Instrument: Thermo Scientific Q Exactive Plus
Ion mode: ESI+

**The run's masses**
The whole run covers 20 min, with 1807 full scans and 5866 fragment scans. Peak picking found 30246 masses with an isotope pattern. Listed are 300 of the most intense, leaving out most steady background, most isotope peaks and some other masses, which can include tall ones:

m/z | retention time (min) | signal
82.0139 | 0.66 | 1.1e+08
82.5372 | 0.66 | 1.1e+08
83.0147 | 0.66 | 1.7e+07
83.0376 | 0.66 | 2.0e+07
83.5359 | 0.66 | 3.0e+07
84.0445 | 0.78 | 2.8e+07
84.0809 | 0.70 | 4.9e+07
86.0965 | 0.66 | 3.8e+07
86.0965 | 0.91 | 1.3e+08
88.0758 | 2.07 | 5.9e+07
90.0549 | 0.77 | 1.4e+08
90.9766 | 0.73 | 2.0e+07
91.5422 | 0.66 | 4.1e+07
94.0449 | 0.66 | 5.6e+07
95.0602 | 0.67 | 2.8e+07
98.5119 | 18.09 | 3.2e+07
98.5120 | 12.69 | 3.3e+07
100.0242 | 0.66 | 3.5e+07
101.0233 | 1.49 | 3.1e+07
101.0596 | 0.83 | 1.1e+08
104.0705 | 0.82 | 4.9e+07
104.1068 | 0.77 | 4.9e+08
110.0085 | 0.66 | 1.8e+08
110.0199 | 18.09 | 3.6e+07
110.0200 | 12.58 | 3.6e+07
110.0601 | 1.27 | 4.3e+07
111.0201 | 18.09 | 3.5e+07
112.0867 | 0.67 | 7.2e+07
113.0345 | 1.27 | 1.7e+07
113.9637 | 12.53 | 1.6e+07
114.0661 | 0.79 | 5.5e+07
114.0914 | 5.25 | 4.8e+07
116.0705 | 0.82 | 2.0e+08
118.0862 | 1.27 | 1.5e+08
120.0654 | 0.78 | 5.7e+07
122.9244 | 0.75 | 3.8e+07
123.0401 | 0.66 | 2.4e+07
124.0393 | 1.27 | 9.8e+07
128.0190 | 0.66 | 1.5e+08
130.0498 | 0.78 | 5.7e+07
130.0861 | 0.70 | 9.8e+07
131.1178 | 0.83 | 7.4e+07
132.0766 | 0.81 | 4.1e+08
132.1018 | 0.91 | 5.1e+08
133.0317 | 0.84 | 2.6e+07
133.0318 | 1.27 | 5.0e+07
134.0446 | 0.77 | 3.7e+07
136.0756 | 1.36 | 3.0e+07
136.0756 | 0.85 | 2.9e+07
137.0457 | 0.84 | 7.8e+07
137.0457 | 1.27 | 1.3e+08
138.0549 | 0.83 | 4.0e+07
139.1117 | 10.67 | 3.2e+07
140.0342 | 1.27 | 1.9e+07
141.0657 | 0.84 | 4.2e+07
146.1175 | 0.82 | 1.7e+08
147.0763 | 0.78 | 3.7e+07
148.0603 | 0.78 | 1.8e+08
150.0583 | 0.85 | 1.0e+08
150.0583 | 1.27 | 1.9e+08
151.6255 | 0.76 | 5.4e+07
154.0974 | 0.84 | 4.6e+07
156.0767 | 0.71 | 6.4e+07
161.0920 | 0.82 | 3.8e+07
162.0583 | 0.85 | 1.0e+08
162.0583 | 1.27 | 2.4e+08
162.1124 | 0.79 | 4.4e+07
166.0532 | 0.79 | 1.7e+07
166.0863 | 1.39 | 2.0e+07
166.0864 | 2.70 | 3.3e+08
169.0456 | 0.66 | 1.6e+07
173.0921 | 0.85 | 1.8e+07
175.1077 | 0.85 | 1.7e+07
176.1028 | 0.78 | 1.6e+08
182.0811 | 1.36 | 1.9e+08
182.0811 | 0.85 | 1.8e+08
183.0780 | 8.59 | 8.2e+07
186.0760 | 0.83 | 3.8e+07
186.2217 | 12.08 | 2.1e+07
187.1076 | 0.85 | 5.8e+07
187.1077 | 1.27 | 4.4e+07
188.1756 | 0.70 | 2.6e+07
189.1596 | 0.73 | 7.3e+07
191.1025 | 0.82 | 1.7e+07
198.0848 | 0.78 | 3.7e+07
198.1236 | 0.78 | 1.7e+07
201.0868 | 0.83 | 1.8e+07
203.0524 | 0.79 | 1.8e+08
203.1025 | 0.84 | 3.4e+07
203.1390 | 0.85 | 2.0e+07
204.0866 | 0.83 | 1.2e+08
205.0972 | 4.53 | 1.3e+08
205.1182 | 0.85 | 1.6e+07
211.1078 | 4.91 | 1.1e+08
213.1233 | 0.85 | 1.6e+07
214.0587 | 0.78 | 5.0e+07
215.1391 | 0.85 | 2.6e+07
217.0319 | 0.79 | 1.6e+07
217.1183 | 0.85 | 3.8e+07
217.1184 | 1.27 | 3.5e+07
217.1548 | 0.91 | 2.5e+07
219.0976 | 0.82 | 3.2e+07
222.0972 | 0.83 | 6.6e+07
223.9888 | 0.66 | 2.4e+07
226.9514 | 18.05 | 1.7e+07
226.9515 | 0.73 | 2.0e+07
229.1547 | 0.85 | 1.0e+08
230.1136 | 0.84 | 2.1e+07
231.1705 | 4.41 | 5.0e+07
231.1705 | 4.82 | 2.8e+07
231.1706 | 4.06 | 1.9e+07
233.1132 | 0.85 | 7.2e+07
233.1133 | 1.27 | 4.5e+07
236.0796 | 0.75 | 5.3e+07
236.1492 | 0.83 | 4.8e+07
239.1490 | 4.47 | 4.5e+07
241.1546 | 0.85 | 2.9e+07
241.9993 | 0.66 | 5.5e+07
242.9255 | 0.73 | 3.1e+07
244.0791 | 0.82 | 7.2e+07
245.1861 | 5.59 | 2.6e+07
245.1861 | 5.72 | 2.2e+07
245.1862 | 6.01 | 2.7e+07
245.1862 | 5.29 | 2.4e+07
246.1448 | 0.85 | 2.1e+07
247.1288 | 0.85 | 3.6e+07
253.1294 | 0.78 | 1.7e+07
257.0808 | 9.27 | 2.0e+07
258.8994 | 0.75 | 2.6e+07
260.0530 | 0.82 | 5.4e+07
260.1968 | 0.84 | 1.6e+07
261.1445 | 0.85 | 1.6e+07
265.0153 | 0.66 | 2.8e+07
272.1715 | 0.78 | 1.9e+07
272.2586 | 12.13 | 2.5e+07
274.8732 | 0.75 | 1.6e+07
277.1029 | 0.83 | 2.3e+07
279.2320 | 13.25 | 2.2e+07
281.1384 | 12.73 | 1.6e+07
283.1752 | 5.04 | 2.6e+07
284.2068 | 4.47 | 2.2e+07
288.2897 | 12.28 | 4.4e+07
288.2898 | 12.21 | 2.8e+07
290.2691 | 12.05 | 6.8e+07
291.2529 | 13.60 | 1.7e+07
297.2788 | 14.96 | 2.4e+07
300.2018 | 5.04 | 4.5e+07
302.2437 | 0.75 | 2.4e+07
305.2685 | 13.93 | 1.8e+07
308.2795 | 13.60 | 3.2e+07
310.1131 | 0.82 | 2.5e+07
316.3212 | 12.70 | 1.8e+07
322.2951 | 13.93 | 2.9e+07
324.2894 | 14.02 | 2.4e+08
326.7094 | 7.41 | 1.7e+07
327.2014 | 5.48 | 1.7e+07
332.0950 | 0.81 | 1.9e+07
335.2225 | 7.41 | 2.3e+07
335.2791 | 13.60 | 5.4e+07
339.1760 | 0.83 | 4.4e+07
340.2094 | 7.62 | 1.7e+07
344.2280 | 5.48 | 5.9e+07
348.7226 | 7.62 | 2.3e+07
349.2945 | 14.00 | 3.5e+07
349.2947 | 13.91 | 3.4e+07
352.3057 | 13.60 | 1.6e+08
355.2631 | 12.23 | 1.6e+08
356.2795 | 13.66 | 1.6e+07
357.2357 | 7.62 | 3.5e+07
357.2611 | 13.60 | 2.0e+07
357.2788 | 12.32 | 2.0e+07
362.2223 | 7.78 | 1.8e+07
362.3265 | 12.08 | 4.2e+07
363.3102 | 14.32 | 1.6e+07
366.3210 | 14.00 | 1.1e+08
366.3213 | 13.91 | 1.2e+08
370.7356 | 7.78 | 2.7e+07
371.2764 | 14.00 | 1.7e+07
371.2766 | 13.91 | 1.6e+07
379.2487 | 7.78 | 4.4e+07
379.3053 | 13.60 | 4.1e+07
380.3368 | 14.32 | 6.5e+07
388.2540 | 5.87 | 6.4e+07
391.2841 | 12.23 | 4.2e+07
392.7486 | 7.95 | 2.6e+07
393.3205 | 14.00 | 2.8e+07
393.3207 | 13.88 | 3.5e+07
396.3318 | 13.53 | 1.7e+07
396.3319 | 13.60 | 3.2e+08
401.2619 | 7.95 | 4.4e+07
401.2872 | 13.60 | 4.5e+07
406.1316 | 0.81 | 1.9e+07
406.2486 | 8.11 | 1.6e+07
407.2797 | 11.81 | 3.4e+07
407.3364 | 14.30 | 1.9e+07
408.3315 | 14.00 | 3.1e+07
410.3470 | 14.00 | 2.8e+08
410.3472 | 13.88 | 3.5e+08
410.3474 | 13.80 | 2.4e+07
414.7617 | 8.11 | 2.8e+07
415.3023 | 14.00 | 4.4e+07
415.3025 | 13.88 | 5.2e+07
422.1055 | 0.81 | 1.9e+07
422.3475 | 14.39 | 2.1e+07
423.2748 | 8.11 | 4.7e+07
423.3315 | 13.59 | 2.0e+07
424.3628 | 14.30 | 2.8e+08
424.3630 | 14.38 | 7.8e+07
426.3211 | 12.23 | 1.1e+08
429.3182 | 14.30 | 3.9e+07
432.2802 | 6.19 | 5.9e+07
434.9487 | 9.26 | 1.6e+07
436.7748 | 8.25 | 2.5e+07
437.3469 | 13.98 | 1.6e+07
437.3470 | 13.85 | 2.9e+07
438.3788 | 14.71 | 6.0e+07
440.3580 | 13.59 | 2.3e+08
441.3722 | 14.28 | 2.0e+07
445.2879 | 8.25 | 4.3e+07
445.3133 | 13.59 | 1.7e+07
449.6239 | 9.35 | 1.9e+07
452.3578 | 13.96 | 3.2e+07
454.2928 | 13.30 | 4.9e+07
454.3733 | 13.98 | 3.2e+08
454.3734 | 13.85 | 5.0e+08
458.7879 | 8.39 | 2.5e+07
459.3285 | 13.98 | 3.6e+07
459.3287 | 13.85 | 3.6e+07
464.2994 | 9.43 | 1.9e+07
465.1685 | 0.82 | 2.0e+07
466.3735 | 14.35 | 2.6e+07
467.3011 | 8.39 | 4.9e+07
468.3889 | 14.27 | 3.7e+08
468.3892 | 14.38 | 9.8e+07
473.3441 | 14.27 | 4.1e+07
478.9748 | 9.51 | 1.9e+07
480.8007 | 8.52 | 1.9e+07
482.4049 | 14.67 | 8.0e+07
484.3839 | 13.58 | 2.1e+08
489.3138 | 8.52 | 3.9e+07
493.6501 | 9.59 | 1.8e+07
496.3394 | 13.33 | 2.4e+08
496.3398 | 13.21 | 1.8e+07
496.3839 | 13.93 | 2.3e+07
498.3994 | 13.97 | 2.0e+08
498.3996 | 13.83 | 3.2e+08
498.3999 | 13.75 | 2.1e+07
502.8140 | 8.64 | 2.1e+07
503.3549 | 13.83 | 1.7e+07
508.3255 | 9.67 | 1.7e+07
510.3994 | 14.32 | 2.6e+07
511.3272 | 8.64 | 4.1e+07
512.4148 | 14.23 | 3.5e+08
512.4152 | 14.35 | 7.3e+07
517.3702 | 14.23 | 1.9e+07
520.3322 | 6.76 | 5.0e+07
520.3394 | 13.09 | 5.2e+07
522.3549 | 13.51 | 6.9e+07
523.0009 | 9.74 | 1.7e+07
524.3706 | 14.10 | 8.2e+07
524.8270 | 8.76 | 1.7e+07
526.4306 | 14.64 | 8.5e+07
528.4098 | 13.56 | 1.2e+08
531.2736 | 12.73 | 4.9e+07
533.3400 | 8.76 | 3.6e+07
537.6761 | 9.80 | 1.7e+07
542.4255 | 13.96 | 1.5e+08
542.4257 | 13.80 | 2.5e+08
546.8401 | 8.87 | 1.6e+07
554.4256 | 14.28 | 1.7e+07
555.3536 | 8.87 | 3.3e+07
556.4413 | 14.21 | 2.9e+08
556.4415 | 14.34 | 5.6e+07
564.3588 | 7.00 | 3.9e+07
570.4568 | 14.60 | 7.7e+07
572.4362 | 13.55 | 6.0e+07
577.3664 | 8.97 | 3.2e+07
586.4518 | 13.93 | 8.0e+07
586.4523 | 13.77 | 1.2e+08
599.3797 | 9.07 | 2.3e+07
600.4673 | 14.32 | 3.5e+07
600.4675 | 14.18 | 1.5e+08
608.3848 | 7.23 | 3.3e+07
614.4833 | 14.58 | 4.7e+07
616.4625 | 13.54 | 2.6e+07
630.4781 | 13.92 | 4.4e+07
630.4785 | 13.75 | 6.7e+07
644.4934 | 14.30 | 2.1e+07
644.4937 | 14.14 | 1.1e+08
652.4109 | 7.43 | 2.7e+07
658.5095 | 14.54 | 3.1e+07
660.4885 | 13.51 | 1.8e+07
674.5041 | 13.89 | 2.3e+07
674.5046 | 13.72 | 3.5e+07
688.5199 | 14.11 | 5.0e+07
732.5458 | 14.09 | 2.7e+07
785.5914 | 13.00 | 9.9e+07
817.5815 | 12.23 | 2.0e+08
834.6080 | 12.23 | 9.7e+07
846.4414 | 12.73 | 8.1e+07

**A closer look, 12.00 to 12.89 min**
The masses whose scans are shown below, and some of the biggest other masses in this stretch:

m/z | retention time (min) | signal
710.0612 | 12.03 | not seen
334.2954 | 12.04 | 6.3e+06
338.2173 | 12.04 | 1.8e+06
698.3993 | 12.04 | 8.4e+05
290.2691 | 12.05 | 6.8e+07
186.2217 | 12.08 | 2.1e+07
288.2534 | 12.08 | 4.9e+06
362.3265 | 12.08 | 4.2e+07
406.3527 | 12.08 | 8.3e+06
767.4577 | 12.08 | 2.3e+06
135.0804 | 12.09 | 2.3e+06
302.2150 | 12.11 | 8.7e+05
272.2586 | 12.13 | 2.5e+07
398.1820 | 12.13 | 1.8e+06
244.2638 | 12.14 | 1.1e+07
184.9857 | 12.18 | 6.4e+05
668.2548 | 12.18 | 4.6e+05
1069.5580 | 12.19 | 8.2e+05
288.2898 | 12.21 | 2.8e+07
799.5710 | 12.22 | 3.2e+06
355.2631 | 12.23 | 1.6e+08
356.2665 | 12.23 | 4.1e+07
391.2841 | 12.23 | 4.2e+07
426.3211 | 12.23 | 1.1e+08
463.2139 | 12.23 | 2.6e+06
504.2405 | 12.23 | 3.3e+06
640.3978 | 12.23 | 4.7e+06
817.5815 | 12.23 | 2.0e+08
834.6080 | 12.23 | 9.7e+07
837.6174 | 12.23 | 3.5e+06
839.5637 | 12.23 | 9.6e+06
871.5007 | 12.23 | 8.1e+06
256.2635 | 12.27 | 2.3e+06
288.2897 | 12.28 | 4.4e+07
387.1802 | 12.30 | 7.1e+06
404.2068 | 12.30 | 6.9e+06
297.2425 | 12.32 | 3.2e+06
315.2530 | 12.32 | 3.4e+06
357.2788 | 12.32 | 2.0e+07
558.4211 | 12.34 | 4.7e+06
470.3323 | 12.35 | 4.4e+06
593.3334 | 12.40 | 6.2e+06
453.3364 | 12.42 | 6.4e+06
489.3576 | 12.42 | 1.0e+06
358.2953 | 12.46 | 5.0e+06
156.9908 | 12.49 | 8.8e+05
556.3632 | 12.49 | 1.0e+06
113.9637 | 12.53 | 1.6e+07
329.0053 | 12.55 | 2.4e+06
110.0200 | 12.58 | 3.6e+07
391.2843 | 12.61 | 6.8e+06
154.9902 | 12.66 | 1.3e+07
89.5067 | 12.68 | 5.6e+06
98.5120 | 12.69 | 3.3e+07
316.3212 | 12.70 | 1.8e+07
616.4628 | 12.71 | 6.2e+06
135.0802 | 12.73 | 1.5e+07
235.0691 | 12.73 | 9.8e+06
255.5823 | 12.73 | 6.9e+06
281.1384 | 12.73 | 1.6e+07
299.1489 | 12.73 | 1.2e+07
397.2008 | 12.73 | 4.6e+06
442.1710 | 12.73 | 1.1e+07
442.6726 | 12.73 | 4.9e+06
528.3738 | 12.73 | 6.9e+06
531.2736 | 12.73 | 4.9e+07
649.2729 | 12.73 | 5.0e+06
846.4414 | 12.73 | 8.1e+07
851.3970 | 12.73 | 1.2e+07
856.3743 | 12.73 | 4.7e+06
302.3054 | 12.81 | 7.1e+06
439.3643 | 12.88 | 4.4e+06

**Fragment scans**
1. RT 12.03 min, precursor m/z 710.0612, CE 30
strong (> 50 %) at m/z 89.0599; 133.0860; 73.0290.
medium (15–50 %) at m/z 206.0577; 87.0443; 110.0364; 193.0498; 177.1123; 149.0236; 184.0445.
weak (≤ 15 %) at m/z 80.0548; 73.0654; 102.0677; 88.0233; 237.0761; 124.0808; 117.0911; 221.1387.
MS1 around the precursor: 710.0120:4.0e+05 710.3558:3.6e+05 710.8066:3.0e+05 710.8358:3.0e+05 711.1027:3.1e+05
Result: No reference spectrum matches. Formula: undetermined. Small ions: 117.0911 C6H13O2+, 89.0599 C4H9O2+, 87.0443 C4H7O2+, 73.0654 C4H9O+, 73.0290 C3H5O2+. Possible markers: 89.0599 (polyethylene glycol unit).

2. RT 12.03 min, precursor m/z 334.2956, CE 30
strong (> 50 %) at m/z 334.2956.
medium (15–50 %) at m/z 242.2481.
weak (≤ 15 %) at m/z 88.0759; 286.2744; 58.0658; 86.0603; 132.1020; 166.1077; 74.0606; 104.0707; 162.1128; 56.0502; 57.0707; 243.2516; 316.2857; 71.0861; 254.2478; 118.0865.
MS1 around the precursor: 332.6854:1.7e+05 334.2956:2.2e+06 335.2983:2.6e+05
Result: Composition C18H40NO4+; not identified further. (p = 0.99).
Peak formulas, by exact mass:
  56.0502 C3H6N+
  57.0707 C4H9+
  58.0658 C3H8N+
  71.0861 C5H11+
  74.0606 C3H8NO+
  86.0603 C4H8NO+
  88.0759 C4H10NO+
  104.0707 C4H10NO2+
  132.1020 C6H14NO2+
  162.1128 C7H16NO3+ loss of C11H24O
  166.1077 C6H16NO4+ loss of C12H24
  242.2481 C15H32NO+ loss of C3H8O3
  286.2744 C17H36NO2+ loss of CH4O2
  316.2857 C18H38NO3+ loss of H2O
  334.2956 C18H40NO4+ precursor

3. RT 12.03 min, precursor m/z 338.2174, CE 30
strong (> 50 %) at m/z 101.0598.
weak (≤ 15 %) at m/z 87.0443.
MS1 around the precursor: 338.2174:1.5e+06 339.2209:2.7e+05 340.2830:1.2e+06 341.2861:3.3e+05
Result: Ion formula probably C15H32NO7+. (p = 0.63).
Chance of each structure for C15H28O7 [M+NH4]+:
  2-[2-[2-(2-acetyloxypropoxy)propoxy]propoxy]ethyl acetate, CC(=O)OCCOCC(C)OCC(C)OCC(C)OC(C)=O 0.15
  not listed 0.85
Peak formulas, by exact mass:
  101.0598 C5H9O2+

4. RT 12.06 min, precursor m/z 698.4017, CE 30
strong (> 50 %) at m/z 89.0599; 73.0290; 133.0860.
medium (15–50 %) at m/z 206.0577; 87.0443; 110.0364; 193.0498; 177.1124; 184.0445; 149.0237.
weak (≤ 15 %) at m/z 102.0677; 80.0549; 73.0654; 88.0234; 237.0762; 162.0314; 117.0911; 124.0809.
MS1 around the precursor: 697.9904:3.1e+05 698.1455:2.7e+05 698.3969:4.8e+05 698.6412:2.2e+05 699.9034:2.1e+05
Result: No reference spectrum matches. Formula candidates: C38H56N3O9+, score 0.12. Small ions: 117.0911 C6H13O2+, 89.0599 C4H9O2+, 87.0443 C4H7O2+, 73.0654 C4H9O+, 73.0290 C3H5O2+. Possible markers: 89.0599 (polyethylene glycol unit). The spectrum may be mixed.

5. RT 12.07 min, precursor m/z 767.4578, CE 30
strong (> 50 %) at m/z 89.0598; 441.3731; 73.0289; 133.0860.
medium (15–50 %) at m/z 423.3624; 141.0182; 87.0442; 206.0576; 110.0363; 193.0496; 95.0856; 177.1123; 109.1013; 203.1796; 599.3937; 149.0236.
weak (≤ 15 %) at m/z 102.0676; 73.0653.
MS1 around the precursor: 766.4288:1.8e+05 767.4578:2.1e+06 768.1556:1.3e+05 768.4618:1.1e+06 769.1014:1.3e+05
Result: [M+H]+ of C41H66O13; probably Soyasaponin IV, CC1(C)CC(O)C2(C)CCC3(C)C(=CCC4C5(C)CCC(OC6OC(C(=O)O)C(O)C(O)C6OC6OCC(O)C(O)C6O)C(C)(CO)C5CCC43C)C2C1 or a near isomer. (p = 0.77).
Peak formulas, by exact mass:
  73.0289 C3H5O2+
  73.0653 C4H9O+
  87.0442 C4H7O2+
  89.0598 C4H9O2+
  95.0856 C7H11+
  109.1013 C8H13+
  110.0363 C6H6O2+•
  141.0182 C6H5O4+
  149.0236 C8H5O3+
  177.1123 C8H17O4+
  193.0496 C10H9O4+
  203.1796 C15H23+
  206.0576 C11H10O4+•
  423.3624 C30H47O+
  441.3731 C30H49O2+
  599.3937 C36H55O7+ loss of C5H12O6

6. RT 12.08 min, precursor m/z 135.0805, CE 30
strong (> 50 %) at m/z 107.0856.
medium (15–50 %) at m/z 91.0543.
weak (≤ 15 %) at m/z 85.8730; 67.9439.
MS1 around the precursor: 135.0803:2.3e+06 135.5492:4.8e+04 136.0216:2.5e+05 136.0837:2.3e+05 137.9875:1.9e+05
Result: Ion C9H11O+, likely [M+H]+ of C9H10O; structure open. (p = 0.76).
Chance of each structure for C9H10O [M+H]+:
  2,4-Dimethylbenzaldehyde, Cc1ccc(C=O)c(C)c1 0.41
  3,4-Dimethylbenzaldehyde, Cc1ccc(C=O)cc1C 0.12
  2,5-dimethylbenzaldehyde, Cc1ccc(C)c(C=O)c1 0.04
  not listed 0.43
Peak formulas, by exact mass:
  91.0543 C7H7+ loss of C2H4O
  107.0856 C8H11+ loss of CO

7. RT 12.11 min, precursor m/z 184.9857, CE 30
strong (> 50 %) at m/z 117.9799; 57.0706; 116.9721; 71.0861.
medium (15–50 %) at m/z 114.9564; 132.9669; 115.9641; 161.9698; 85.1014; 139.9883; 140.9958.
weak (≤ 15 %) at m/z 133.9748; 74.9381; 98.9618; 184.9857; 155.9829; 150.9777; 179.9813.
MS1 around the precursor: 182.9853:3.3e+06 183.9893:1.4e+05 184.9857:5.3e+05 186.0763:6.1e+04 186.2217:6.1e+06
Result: Likely inorganic or metal-containing ion. (p = 0.65)

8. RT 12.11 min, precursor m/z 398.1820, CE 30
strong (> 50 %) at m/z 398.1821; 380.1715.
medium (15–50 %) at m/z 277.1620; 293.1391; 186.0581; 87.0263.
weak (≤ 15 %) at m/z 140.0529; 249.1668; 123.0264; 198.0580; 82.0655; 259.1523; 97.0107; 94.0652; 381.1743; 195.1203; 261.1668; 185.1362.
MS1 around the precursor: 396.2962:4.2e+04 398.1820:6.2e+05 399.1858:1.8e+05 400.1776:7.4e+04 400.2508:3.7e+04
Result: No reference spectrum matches. Formula candidates: C20H32NO3S2+, score 0.84. If C20H32NO3S2+: assigned product ions: 380.1715 C20H30NO2S2+, 293.1391 C17H25S2+, 277.1620 C17H25OS+, 261.1668 C17H25S+, 259.1523 C17H23S+, 249.1668 C16H25S+, 198.0580 C9H12NO2S+, 195.1203 C12H19S+, 186.0581 C8H12NO2S+, 185.1362 C11H21S+, 140.0529 C7H10NS+, 123.0264 C7H7S+, 97.0107 C5H5S+, 94.0652 C6H8N+, 87.0263 C4H7S+, 82.0655 C5H8N+. Losses from the precursor: H2O to 380.1715.

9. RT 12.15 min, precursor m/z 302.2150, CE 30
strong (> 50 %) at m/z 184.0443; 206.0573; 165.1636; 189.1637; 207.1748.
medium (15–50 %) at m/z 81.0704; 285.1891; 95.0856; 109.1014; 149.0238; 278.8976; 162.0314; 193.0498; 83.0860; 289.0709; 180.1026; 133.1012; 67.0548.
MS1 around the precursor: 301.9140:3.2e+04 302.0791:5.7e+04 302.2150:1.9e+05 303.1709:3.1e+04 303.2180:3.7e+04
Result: Composition C16H32NO2S+; not identified further. A better scan would help confirm this. (p = 0.95).
Peak formulas, by exact mass:
  67.0548 C5H7+
  81.0704 C6H9+
  83.0860 C6H11+
  95.0856 C7H11+
  109.1014 C8H13+ loss of C8H19NO2S
  165.1636 C12H21+ loss of C4H11NO2S
  189.1637 C14H21+
  207.1748 C14H23O+
  285.1891 C16H29O2S+ loss of NH3

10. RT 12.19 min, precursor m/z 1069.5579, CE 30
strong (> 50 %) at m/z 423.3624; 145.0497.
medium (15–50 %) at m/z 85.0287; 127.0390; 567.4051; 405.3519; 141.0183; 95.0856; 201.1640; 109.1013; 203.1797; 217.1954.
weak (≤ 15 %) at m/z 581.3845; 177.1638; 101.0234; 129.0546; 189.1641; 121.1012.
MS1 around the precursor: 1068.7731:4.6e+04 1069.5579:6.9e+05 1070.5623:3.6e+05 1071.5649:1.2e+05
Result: [M+H]+ of C54H84O21; probably Soyasaponin bg, CC1=C(O)C(=O)CC(OC2CC(C)(C)CC3C4=CCC5C6(C)CCC(OC7OC(C(=O)O)C(O)C(O)C7OC7OC(CO)C(O)C(O)C7OC7OC(C)C(O)C(O)C7O)C(C)(CO)C6CCC5(C)C4(C)CCC23C)O1 or a near isomer. (p = 0.89).
Chance of each structure:
  Soyasaponin bg, CC1=C(O)C(=O)CC(OC2CC(C)(C)CC3C4=CCC5C6(C)CCC(OC7OC(C(=O)O)C(O)C(O)C7OC7OC(CO)C(O)C(O)C7OC7OC(C)C(O)C(O)C7O)C(C)(CO)C6CCC5(C)C4(C)CCC23C)O1 as [M+H]+ 0.21
  Primulic acid, CC1OC(OC2C(OC3CCC4(C)C(CCC5(C)C4CC=C4C6CC(C)(C)CCC6(CO)C(O)CC45C)C3(C)C)OC(C(=O)O)C(OC3OC(COC4OC(CO)C(O)C(O)C4O)C(O)C(O)C3O)C2O)C(O)C(O)C1O as [M+H-2H2O]+ 0.03
  not listed 0.76
Peak formulas, by exact mass:
  85.0287 C4H5O2+
  95.0856 C7H11+
  101.0234 C4H5O3+
  109.1013 C8H13+
  121.1012 C9H13+
  127.0390 C6H7O3+
  129.0546 C6H9O3+
  141.0183 C6H5O4+
  145.0497 C6H9O4+
  177.1638 C13H21+
  189.1641 C14H21+
  201.1640 C15H21+
  203.1797 C15H23+
  217.1954 C16H25+
  405.3519 C30H45+
  423.3624 C30H47O+

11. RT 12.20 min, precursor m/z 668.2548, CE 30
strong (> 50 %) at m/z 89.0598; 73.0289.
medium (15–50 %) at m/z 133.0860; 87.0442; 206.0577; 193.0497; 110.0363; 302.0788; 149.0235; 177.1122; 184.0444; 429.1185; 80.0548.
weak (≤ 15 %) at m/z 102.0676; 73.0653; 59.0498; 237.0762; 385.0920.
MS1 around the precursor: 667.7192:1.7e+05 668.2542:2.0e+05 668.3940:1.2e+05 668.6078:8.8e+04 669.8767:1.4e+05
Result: Ion formula probably C31H42NO15+. (p = 0.69) The spectrum may be mixed.
Peak formulas, by exact mass:
  59.0498 C3H7O+
  73.0289 C3H5O2+
  73.0653 C4H9O+
  87.0442 C4H7O2+
  89.0598 C4H9O2+
  110.0363 C6H6O2+•
  149.0235 C8H5O3+
  177.1122 C8H17O4+
  184.0444 C4H10NO7+
  193.0497 C10H9O4+
  206.0577 C11H10O4+•
  237.0762 C12H13O5+
  302.0788 C16H14O6+•
  385.0920 C20H17O8+
  429.1185 C22H21O9+

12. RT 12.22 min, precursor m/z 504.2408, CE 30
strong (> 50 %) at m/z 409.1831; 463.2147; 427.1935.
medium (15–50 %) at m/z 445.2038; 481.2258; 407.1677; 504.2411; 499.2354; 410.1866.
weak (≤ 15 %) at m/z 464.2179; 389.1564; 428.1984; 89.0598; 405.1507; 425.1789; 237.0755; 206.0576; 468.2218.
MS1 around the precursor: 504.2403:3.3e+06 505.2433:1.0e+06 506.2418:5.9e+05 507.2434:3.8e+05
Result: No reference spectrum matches. Formula candidates: C27H38NO6S+, score 0.46. Small ions: 89.0598 C4H9O2+.

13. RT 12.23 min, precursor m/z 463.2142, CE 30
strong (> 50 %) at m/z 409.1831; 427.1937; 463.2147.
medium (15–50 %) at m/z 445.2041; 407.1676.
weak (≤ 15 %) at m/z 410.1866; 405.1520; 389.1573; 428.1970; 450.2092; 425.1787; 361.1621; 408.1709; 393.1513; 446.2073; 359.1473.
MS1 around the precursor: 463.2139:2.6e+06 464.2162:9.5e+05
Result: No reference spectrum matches. Formula: undetermined. Losses from the precursor: H2O to 445.2041, 2 H2O to 427.1937, 3 H2O to 409.1831.

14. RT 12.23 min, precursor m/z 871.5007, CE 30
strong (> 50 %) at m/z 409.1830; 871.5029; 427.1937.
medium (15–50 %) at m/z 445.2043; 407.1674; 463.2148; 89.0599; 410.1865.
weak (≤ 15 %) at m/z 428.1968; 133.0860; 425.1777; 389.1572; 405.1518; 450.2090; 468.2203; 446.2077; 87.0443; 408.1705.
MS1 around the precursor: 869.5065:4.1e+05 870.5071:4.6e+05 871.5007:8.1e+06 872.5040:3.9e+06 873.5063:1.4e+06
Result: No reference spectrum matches. Formula: undetermined. Small ions: 89.0599 C4H9O2+, 87.0443 C4H7O2+. Possible markers: 89.0599 (polyethylene glycol unit).

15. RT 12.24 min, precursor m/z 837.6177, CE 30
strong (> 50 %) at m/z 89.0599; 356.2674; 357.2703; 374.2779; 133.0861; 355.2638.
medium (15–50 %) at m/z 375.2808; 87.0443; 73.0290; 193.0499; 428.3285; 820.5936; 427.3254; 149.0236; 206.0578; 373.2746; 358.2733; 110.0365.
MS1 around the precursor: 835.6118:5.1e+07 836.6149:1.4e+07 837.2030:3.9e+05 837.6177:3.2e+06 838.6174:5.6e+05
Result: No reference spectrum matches. Formula: undetermined. Losses from the precursor: NH3 to 820.5936. Small ions: 89.0599 C4H9O2+, 87.0443 C4H7O2+, 73.0290 C3H5O2+. Possible markers: 89.0599 (polyethylene glycol unit).

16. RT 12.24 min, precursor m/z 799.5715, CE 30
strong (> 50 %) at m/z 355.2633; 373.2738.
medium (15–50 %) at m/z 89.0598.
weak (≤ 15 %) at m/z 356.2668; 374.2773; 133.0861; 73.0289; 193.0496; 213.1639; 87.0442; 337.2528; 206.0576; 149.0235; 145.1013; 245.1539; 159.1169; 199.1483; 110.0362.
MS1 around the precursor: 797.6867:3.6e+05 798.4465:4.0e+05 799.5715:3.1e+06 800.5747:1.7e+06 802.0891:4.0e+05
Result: Ion formula probably C48H79O9+. Another ion of the same compound would help confirm this. (p = 0.83).
Peak formulas, by exact mass:
  73.0289 C3H5O2+
  87.0442 C4H7O2+
  145.1013 C11H13+
  149.0235 C8H5O3+
  159.1169 C12H15+
  193.0496 C10H9O4+
  199.1483 C15H19+
  213.1639 C16H21+
  245.1539 C16H21O2+
  337.2528 C24H33O+
  355.2633 C24H35O2+
  373.2738 C24H37O3+

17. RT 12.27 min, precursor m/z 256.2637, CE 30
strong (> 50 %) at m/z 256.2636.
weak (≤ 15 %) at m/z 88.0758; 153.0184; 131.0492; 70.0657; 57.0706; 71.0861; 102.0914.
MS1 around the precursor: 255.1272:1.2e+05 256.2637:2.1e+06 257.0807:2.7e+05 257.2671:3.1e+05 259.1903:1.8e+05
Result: Tentatively 4-Dodecylmorpholine, CCCCCCCCCCCCN1CCOCC1 or a related isomer (C16H33NO, [M+H]+). (p = 0.59).
Chance of each structure:
  4-Dodecylmorpholine, CCCCCCCCCCCCN1CCOCC1 as [M+H]+ 0.13
  Lauryldiethanolamine, CCCCCCCCCCCCN(CCO)CCO as [M+H-H2O]+ 0.04
  not listed 0.83
Peak formulas, by exact mass:
  57.0706 C4H9+ loss of C12H25NO
  70.0657 C4H8N+ loss of C12H26O
  71.0861 C5H11+ loss of C11H23NO
  88.0758 C4H10NO+ loss of C12H24
  102.0914 C5H12NO+ loss of C11H22
  256.2636 C16H34NO+ precursor

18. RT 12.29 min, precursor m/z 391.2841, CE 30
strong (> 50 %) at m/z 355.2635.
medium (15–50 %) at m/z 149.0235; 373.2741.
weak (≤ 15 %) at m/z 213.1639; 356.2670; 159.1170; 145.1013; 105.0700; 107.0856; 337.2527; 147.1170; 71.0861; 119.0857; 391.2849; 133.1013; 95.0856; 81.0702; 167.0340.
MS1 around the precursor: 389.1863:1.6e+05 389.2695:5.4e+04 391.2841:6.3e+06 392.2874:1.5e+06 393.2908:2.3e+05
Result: [M+H]+ of C24H38O4; probably 12-Ketolithocholic acid, CC(CCC(=O)O)C1CCC2C3CCC4CC(O)CCC4(C)C3CC(=O)C12C or a near isomer. (p = 0.74). Likely class: Steroids and steroid derivatives.
Chance of each structure for C24H38O4 [M+H]+:
  12-Ketolithocholic acid, CC(CCC(=O)O)C1CCC2C3CCC4CC(O)CCC4(C)C3CC(=O)C12C 0.19
  3beta-Hydroxy-11-oxo-5beta-cholan-24-oic Acid, CC(CCC(=O)O)C1CCC2C3CCC4CC(O)CCC4(C)C3C(=O)CC12C 0.12
  3alpha,7beta-Dihydroxy-5beta-chol-22-en-24-oic Acid, CC(C=CC(=O)O)C1CCC2C3C(O)CC4CC(O)CCC4(C)C3CCC12C 0.06
  7beta-Hydroxy-12-oxo-5beta-cholan-24-oic Acid, CC(CCC(=O)O)C1CCC2C3C(O)CC4CCCCC4(C)C3CC(=O)C12C 0.05
  not listed 0.58
Peak formulas, by exact mass:
  71.0861 C5H11+
  81.0702 C6H9+
  95.0856 C7H11+
  105.0700 C8H9+
  107.0856 C8H11+
  119.0857 C9H11+
  145.1013 C11H13+
  147.1170 C11H15+
  149.0235 C8H5O3+
  159.1170 C12H15+
  167.0340 C8H7O4+
  213.1639 C16H21+ loss of C8H18O4
  337.2527 C24H33O+ loss of 3 H2O
  355.2635 C24H35O2+ loss of 2 H2O
  373.2741 C24H37O3+ loss of H2O
  391.2849 C24H39O4+ precursor

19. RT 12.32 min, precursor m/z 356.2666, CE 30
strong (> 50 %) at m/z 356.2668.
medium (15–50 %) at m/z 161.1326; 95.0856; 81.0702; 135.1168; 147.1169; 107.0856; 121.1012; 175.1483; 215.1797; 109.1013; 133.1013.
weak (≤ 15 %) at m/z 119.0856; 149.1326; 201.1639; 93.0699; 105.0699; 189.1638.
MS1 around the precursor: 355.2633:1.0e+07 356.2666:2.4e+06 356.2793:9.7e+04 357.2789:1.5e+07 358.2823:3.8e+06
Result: Composition C24H35O2+; not identified further. What was isolated is the M+1 isotope of that ion. (p = 0.98)

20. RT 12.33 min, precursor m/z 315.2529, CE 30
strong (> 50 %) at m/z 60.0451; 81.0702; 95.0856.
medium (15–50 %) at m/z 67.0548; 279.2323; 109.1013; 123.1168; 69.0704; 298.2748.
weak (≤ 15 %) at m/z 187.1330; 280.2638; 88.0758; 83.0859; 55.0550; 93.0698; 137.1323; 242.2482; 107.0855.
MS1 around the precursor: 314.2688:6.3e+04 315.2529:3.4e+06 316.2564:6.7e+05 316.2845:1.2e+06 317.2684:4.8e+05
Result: Composition C18H35O4+; not identified further. (p = 1.00).
Peak formulas, by exact mass:
  55.0550 C4H7+
  67.0548 C5H7+
  69.0704 C5H9+
  81.0702 C6H9+
  83.0859 C6H11+
  93.0698 C7H9+
  95.0856 C7H11+
  107.0855 C8H11+
  109.1013 C8H13+
  123.1168 C9H15+ loss of C9H20O4
  137.1323 C10H17+ loss of C8H18O4
  187.1330 C10H19O3+ loss of C8H16O
  279.2323 C18H31O2+ loss of 2 H2O

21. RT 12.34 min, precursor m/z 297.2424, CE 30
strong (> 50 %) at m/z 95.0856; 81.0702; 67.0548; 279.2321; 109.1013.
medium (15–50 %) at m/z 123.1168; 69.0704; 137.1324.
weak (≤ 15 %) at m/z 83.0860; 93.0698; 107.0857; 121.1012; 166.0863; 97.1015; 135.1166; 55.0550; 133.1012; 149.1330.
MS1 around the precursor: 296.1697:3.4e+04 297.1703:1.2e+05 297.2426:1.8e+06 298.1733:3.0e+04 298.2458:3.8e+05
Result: A weak lead: FA 18:1;O2, C18H34O4, [M+H-H2O]+. (p = 0.54).
Peak formulas, by exact mass:
  55.0550 C4H7+
  67.0548 C5H7+
  69.0704 C5H9+
  81.0702 C6H9+
  83.0860 C6H11+
  93.0698 C7H9+
  95.0856 C7H11+
  97.1015 C7H13+
  107.0857 C8H11+ loss of C10H22O3
  109.1013 C8H13+ loss of C10H20O3
  121.1012 C9H13+ loss of C9H20O3
  123.1168 C9H15+ loss of C9H18O3
  135.1166 C10H15+ loss of C8H18O3
  137.1324 C10H17+ loss of C8H16O3
  149.1330 C11H17+ loss of C7H16O3
  279.2321 C18H31O2+ loss of H2O

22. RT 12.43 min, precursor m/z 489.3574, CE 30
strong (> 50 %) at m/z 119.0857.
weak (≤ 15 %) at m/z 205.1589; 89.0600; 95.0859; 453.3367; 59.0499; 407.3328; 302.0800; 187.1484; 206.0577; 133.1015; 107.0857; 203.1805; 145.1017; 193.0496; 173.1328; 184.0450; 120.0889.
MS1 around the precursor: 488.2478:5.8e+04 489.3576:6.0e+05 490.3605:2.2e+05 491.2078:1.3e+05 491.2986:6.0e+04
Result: Ion C30H49O5+, likely [M+H]+ of C30H48O5; structure open. (p = 1.00).
Peak formulas, by exact mass:
  59.0499 C3H7O+
  95.0859 C7H11+
  107.0857 C8H11+
  119.0857 C9H11+
  145.1017 C11H13+
  173.1328 C13H17+
  187.1484 C14H19+
  193.0496 C10H9O4+
  203.1805 C15H23+
  205.1589 C14H21O+
  453.3367 C30H45O3+ loss of 2 H2O

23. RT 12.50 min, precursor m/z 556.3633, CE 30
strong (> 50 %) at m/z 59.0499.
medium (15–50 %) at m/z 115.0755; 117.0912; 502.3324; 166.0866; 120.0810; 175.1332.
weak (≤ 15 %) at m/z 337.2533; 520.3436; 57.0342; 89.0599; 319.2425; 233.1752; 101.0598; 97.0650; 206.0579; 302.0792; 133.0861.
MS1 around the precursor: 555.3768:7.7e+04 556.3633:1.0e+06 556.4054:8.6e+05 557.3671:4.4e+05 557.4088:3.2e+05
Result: [M+H]+ of C33H49NO6; probably Phe-CA, CC(CCC(=O)NC(Cc1ccccc1)C(=O)O)C1CCC2C3C(O)CC4CC(O)CCC4(C)C3CC(O)C12C or a near isomer. (p = 0.77).
Chance of each structure for C33H49NO6 [M+H]+:
  Phe-CA, CC(CCC(=O)NC(Cc1ccccc1)C(=O)O)C1CCC2C3C(O)CC4CC(O)CCC4(C)C3CC(O)C12C 0.18
  not listed 0.82
Peak formulas, by exact mass:
  57.0342 C3H5O+
  59.0499 C3H7O+
  97.0650 C6H9O+
  101.0598 C5H9O2+
  115.0755 C6H11O2+
  117.0912 C6H13O2+
  120.0810 C8H10N+
  166.0866 C9H12NO2+
  175.1332 C9H19O3+
  233.1752 C12H25O4+
  319.2425 C24H31+
  337.2533 C24H33O+
  502.3324 C33H44NO3+ loss of 3 H2O
  520.3436 C33H46NO4+ loss of 2 H2O

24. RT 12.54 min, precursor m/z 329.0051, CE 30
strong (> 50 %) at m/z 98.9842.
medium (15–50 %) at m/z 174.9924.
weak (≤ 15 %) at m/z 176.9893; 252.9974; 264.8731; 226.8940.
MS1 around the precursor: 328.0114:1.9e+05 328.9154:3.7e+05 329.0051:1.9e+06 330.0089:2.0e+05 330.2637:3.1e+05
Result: Ion formula probably C9H19Cl3O4P+. What was isolated is the M+2 isotope of that ion. (p = 0.78)

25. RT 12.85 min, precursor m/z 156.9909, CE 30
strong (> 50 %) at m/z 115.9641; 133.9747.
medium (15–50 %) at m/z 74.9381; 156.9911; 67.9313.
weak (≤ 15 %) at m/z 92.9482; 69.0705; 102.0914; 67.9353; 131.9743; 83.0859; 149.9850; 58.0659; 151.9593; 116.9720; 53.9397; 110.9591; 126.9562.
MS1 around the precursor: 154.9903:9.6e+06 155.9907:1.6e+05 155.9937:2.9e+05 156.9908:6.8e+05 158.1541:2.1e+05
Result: Likely inorganic or metal-containing ion. (p = 0.80)

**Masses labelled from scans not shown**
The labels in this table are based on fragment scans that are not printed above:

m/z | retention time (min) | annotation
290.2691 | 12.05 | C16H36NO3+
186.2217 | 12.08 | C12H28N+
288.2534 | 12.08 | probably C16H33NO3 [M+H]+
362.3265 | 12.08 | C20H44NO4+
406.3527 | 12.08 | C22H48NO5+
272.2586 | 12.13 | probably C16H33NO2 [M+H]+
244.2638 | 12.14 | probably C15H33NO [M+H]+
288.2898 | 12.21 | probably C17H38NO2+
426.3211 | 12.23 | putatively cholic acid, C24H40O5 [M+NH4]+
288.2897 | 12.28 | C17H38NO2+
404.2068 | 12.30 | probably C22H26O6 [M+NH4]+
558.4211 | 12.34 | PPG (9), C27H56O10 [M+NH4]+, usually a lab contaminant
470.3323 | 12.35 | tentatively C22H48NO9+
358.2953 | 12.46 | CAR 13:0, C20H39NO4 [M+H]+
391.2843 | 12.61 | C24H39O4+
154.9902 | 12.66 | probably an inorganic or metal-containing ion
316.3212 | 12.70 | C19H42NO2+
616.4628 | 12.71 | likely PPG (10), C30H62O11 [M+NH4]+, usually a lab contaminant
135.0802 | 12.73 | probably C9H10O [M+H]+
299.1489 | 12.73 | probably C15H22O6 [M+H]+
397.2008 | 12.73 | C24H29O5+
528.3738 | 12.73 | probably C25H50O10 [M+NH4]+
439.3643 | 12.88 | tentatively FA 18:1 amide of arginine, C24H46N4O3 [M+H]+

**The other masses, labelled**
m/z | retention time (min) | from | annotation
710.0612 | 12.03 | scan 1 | unlabelled
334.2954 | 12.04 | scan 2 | C18H40NO4+
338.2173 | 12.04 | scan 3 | tentatively C15H32NO7+
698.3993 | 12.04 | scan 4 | unlabelled
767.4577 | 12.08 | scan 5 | likely Soyasaponin IV or an isomer, C41H66O13 [M+H]+
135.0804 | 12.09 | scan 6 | probably C9H10O [M+H]+
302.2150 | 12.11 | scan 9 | probably C16H32NO2S+
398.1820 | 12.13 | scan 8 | unlabelled
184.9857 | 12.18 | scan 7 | probably an inorganic or metal-containing ion
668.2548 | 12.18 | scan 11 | tentatively C31H42NO15+ (the spectrum may be mixed)
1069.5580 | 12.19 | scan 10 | likely Soyasaponin bg or an isomer, C54H84O21 [M+H]+
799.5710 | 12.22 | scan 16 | tentatively C48H79O9+
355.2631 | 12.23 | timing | probably [M+H-2H2O]+ of the molecule that gives 391.2841 (likely 12-Ketolithocholic acid or an isomer)
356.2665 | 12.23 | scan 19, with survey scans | probably an isotope peak of 355.2631
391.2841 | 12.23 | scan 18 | likely 12-Ketolithocholic acid or an isomer, C24H38O4 [M+H]+
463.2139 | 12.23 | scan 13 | unlabelled
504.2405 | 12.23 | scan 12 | unlabelled
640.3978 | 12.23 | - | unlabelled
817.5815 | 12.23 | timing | probably [2M+H]+ of the molecule that gives 426.3211 (putatively cholic acid)
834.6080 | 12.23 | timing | probably [2M+NH4]+ of the molecule that gives 426.3211 (putatively cholic acid)
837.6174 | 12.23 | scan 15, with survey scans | probably an isotope peak of 834.6080
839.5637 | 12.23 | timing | probably [2M+Na]+ of the molecule that gives 426.3211 (putatively cholic acid)
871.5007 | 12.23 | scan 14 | unlabelled
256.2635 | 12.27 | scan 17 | tentatively 4-Dodecylmorpholine or an isomer, C16H33NO [M+H]+, usually a lab contaminant
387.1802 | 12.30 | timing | probably [M+H]+ of the molecule that gives 404.2068 (C22H26O6)
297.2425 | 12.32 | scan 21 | tentatively FA 18:1;O2, C18H34O4 [M+H-H2O]+
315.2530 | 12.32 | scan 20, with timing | probably [M+H]+ of the molecule that gives 297.2425 (tentatively FA 18:1;O2)
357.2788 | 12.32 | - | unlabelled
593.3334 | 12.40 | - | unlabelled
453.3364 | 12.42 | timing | probably [M+H-2H2O]+ of the molecule that gives 489.3576 (C30H48O5)
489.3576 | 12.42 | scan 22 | probably C30H48O5 [M+H]+
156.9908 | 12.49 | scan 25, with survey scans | probably an isotope peak of 154.9902
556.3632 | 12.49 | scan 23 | likely Phe-CA or an isomer, C33H49NO6 [M+H]+
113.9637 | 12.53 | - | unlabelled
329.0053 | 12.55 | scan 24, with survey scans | probably an isotope peak of 327.0083
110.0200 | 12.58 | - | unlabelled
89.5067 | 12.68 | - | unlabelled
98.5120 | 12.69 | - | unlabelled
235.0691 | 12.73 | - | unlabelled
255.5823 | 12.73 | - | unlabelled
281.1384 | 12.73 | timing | probably [M+H-H2O]+ of the molecule that gives 299.1489 (C15H22O6)
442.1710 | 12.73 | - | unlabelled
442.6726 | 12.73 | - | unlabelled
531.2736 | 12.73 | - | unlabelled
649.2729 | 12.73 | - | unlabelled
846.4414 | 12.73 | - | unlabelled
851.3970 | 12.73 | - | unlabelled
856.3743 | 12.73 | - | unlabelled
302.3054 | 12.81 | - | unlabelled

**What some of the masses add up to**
- At 12.23 min, 2 masses probably come from one molecule, likely 12-Ketolithocholic acid or an isomer (C24H38O4): 391.2841 [M+H]+ and 355.2631 [M+H-2H2O]+.
- At 12.23 min, 4 masses probably come from one molecule, putatively cholic acid (C24H40O5): 426.3211 [M+NH4]+, 817.5815 [2M+H]+, 839.5637 [2M+Na]+ and 834.6080 [2M+NH4]+.
- At 12.30 min, 2 masses probably come from one molecule, C22H26O6: 404.2068 [M+NH4]+ and 387.1802 [M+H]+.
- At 12.32 min, 2 masses probably come from one molecule, tentatively FA 18:1;O2 (C18H34O4): 297.2425 [M+H-H2O]+ and 315.2530 [M+H]+.
- At 12.42 min, 2 masses probably come from one molecule, C30H48O5: 489.3576 [M+H]+ and 453.3364 [M+H-2H2O]+.
- At 12.73 min, 2 masses probably come from one molecule, C15H22O6: 299.1489 [M+H]+ and 281.1384 [M+H-H2O]+.